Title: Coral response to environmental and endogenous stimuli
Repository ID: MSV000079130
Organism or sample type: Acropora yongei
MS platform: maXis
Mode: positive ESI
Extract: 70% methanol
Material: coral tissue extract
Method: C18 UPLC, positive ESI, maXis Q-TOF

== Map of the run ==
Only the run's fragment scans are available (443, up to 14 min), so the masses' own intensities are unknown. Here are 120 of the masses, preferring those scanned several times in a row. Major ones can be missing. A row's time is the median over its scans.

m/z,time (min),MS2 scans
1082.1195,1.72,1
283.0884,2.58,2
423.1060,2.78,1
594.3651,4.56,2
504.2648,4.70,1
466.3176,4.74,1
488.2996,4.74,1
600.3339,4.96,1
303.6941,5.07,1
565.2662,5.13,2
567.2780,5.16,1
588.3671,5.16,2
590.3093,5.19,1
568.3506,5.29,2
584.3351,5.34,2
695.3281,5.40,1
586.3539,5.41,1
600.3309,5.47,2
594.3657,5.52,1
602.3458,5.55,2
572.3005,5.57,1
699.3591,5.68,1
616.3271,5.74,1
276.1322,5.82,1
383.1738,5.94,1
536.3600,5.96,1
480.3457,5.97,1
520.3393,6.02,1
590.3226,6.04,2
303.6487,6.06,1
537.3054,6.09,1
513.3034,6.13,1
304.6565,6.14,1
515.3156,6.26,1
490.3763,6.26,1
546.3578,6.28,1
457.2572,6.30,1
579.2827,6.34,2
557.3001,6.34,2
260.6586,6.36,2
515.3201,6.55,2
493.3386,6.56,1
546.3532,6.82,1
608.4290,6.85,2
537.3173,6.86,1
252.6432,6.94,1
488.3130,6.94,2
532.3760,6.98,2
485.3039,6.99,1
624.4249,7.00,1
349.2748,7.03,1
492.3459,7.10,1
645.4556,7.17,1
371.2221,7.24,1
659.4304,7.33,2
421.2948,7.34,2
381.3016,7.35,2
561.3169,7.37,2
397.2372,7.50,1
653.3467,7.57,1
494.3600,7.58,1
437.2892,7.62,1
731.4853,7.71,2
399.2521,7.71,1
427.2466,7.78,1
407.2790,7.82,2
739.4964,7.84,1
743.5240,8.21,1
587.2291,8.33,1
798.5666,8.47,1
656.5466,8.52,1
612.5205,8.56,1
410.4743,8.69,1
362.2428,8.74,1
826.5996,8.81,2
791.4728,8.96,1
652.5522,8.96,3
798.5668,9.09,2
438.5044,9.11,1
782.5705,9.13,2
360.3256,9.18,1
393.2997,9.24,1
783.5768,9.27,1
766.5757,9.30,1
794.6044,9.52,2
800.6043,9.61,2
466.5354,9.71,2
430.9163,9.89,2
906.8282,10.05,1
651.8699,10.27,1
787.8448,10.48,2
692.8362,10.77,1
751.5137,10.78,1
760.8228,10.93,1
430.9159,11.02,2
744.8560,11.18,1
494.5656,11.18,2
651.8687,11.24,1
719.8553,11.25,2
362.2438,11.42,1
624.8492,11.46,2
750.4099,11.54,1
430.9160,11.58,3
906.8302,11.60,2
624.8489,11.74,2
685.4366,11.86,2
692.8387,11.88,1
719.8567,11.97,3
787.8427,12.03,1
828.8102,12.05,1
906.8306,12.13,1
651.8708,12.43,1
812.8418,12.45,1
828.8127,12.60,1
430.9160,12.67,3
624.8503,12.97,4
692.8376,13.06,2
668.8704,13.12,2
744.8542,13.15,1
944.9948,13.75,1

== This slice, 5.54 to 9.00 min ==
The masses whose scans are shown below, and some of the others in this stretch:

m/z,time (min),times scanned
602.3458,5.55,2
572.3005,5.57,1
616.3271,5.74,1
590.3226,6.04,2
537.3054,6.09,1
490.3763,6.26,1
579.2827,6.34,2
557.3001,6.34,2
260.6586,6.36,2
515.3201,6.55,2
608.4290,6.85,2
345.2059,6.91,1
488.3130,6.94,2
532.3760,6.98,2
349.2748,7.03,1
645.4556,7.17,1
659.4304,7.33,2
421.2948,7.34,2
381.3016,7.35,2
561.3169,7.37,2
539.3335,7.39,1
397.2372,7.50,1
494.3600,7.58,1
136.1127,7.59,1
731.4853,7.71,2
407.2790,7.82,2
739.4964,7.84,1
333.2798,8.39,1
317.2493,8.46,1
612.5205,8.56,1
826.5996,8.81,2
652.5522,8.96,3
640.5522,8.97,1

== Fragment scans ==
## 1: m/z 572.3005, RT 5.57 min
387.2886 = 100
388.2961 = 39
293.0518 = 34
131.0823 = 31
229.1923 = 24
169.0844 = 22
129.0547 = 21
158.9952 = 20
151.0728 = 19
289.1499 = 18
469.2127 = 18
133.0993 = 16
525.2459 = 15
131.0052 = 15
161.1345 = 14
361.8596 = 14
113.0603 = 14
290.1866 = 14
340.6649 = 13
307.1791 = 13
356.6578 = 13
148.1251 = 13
Ion formula probably C28H47NO9P+. This ion alone may not settle the call. Estimated probability 0.65.
Peak formulas, by exact mass: 469.2127 C27H34O5P+ | 388.2961 C21H43NO3P+ loss of C7H4O6 | 387.2886 C25H39O3+ loss of C3H8NO6P | 290.1866 C14H29NO3P+ | 229.1923 C17H25+ | 169.0844 C9H13O3+ | 133.0993 C10H13+ | 129.0547 C6H9O3+ | 113.0603 C6H9O2+

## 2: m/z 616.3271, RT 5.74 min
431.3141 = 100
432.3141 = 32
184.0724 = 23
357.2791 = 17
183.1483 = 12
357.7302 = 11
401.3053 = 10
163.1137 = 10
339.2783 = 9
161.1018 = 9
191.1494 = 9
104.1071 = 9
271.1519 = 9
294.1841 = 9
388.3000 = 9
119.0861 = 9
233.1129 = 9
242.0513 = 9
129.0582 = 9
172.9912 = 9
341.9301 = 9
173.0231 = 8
Tentatively the lipid PS 24:4 (C30H50NO10P, [M+H]+). Estimated probability 0.58.
Peak formulas, by exact mass: 431.3141 C27H43O4+ loss of C3H8NO6P | 401.3053 C26H41O3+ | 357.2791 C24H37O2+ | 271.1519 C14H23O5+ | 184.0724 C5H15NO4P+ | 119.0861 C9H11+ | 104.1071 C5H14NO+

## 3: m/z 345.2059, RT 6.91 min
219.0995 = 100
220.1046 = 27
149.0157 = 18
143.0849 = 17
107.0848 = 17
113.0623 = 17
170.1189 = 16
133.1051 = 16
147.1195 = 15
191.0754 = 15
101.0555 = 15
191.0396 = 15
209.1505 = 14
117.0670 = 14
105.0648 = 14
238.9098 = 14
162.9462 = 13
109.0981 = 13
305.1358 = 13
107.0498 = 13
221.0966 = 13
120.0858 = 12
Ion formula probably C21H29O4+. Some main peaks are unassigned, so the spectrum may be mixed.

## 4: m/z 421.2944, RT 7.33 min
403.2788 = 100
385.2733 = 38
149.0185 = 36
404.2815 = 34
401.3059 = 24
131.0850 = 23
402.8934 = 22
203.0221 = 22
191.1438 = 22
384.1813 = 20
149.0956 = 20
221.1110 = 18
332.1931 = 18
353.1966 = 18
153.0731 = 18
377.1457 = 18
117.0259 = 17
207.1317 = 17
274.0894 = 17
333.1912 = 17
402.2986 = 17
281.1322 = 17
Ion formula probably C25H41O5+. This scan alone may not settle the call. Some main peaks are unassigned, so the spectrum may be mixed.

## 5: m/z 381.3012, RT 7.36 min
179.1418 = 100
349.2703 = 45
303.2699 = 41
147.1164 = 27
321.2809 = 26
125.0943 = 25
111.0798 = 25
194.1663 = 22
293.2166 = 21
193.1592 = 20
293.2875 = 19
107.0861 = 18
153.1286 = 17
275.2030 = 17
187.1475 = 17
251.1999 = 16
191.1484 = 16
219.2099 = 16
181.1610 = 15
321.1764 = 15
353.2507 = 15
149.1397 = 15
Ion formula probably C23H41O4+. Estimated probability 0.60.
Peak formulas, by exact mass: 349.2703 C22H37O3+ loss of CH4O | 321.2809 C21H37O2+ loss of C2H4O2 | 303.2699 C21H35O+ loss of C2H6O3 | 251.1999 C16H27O2+ loss of C7H14O2 | 219.2099 C16H27+ loss of C7H14O4 | 193.1592 C13H21O+ loss of C10H20O3 | 187.1475 C14H19+ | 179.1418 C12H19O+ | 153.1286 C10H17O+ | 147.1164 C11H15+ | 125.0943 C8H13O+ | 111.0798 C7H11O+ | 107.0861 C8H11+

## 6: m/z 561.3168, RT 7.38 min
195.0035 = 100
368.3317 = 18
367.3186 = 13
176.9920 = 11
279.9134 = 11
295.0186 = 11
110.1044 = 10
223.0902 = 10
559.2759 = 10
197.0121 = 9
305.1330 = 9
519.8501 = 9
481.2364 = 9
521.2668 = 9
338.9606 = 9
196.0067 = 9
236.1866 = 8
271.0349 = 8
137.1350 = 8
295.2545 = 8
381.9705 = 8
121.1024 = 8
Tentatively the lipid LPG 20:1 (C26H51O9P, [M+Na]+). Estimated probability 0.58.
Peak formulas, by exact mass: 176.9920 C3H7NaO5P+ | 121.1024 C9H13+

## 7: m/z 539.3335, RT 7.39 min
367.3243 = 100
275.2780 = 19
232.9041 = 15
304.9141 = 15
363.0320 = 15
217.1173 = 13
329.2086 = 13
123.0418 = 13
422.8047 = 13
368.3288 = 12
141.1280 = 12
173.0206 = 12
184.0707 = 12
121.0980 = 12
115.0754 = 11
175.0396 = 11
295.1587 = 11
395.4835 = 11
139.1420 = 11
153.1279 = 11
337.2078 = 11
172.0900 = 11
Elutes with scan 6, and together they fit one molecule, C26H51O9P, as [M+Na]+ there and [M+H]+ here. Tentatively the lipid LPG 20:1 (C26H51O9P, [M+H]+). This scan alone may not settle the call. Estimated probability 0.67.
Peak formulas, by exact mass: 367.3243 C23H43O3+ loss of C3H9O6P | 329.2086 C14H34O6P+ | 175.0396 C10H7O3+ | 173.0206 C3H10O6P+ | 153.1279 C10H17O+ | 141.1280 C9H17O+ | 115.0754 C6H11O2+

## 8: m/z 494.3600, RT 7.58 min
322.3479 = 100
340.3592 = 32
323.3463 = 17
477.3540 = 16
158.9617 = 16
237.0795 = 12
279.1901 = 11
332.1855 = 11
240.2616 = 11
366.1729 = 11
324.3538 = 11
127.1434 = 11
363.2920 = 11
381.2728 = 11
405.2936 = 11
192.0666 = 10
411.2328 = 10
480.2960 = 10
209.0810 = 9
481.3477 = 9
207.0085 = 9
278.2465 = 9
Likely the lipid LPE O-20:1 (C25H52NO6P, [M+H]+). Estimated probability 0.75.
Peak formulas, by exact mass: 381.2728 C19H42O5P+ loss of C6H11NO | 363.2920 C23H39O3+ | 340.3592 C22H46NO+ loss of C3H7O5P | 322.3479 C22H44N+ loss of C3H9O6P

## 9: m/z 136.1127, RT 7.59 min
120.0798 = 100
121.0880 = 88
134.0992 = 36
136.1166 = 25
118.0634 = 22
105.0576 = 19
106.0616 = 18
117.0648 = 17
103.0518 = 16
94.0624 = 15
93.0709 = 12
Ion formula C9H14N+; adduct and structure open. This scan alone may not settle the call. Estimated probability 0.96.
Peak formulas, by exact mass: 120.0798 C8H10N+ loss of CH4 | 93.0709 C7H9+ loss of C2H5N

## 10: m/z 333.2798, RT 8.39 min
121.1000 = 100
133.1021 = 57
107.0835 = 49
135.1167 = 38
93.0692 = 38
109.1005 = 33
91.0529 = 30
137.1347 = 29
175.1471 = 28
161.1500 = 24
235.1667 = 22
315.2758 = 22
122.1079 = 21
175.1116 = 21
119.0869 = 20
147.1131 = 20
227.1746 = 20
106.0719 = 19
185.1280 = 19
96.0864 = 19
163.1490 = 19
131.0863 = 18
Ion formula probably C22H37O2+. Estimated probability 0.87.
Peak formulas, by exact mass: 235.1667 C15H23O2+ loss of C7H14 | 175.1471 C13H19+ loss of C9H18O2 | 175.1116 C12H15O+ loss of C10H22O | 163.1490 C12H19+ loss of C10H18O2 | 135.1167 C10H15+ loss of C12H22O2 | 133.1021 C10H13+ | 131.0863 C10H11+ | 121.1000 C9H13+ | 119.0869 C9H11+ | 109.1005 C8H13+ | 93.0692 C7H9+ | 91.0529 C7H7+

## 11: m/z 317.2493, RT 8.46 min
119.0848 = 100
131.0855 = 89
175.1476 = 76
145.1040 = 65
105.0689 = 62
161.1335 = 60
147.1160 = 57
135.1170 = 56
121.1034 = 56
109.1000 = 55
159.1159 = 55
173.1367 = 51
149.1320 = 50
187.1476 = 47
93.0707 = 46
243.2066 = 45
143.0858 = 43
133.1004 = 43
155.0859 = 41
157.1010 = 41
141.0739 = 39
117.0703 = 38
Likely the lipid FA 20:5 methyl ester (C21H32O2, [M+H]+). Estimated probability 0.79.
Peak formulas, by exact mass: 187.1476 C14H19+ loss of C7H14O2 | 175.1476 C13H19+ loss of C8H14O2 | 161.1335 C12H17+ loss of C9H16O2 | 159.1159 C12H15+ loss of C9H18O2 | 157.1010 C12H13+ loss of C9H20O2 | 155.0859 C12H11+ | 149.1320 C11H17+ loss of C10H16O2 | 147.1160 C11H15+ loss of C10H18O2 | 143.0858 C11H11+ loss of C10H22O2 | 135.1170 C10H15+ loss of C11H18O2 | 133.1004 C10H13+ loss of C11H20O2 | 131.0855 C10H11+ loss of C11H22O2 | 119.0848 C9H11+ loss of C12H22O2 | 117.0703 C9H9+ | 109.1000 C8H13+ | 105.0689 C8H9+ | 93.0707 C7H9+

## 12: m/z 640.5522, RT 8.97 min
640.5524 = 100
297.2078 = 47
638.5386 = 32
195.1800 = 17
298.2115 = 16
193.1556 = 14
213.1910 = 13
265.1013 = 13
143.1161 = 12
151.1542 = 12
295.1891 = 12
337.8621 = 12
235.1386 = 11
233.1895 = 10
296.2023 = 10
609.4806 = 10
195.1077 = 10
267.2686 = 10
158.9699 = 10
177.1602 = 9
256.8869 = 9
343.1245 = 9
Ion formula probably C38H74NO6+.

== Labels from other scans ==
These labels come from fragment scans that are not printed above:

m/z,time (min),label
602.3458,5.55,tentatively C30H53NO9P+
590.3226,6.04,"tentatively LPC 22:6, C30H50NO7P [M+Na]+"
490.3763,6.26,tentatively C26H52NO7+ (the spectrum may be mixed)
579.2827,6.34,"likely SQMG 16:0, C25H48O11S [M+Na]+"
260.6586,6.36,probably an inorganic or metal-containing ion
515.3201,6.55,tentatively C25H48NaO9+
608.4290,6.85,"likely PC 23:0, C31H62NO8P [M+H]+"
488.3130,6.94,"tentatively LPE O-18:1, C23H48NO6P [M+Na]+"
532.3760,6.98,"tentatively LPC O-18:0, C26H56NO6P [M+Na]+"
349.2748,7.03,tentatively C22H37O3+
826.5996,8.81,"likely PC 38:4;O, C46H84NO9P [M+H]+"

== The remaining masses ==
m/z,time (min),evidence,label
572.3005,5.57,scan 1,tentatively C28H47NO9P+
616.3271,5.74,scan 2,"tentatively PS 24:4, C30H50NO10P [M+H]+"
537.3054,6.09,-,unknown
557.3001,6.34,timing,probably [M+H]+ of the molecule that gives 579.2827 (likely SQMG 16:0)
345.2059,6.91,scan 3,tentatively C21H29O4+ (the spectrum may be mixed)
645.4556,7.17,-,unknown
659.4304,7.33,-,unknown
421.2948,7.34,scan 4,tentatively C25H41O5+ (the spectrum may be mixed)
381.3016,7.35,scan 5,tentatively C23H41O4+
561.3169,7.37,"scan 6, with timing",probably [M+Na]+ of the molecule that gives 539.3335 (tentatively LPG 20:1)
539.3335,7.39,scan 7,"tentatively LPG 20:1, C26H51O9P [M+H]+"
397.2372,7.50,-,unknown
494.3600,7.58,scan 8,"likely LPE O-20:1, C25H52NO6P [M+H]+"
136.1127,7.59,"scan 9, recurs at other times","probably C9H14N+ (perhaps background, or a peak's tail)"
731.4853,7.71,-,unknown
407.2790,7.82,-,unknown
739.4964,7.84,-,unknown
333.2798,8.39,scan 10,tentatively C22H37O2+
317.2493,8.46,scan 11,"likely FA 20:5 methyl ester, C21H32O2 [M+H]+"
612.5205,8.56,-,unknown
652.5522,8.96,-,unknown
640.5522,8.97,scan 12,tentatively C38H74NO6+

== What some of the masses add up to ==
- At 6.34 min, 2 masses probably come from one molecule, likely SQMG 16:0 (C25H48O11S): 579.2827 [M+Na]+ and 557.3001 [M+H]+.
- At 7.39 min, 2 masses probably come from one molecule, tentatively LPG 20:1 (C26H51O9P): 539.3335 [M+H]+ and 561.3169 [M+Na]+.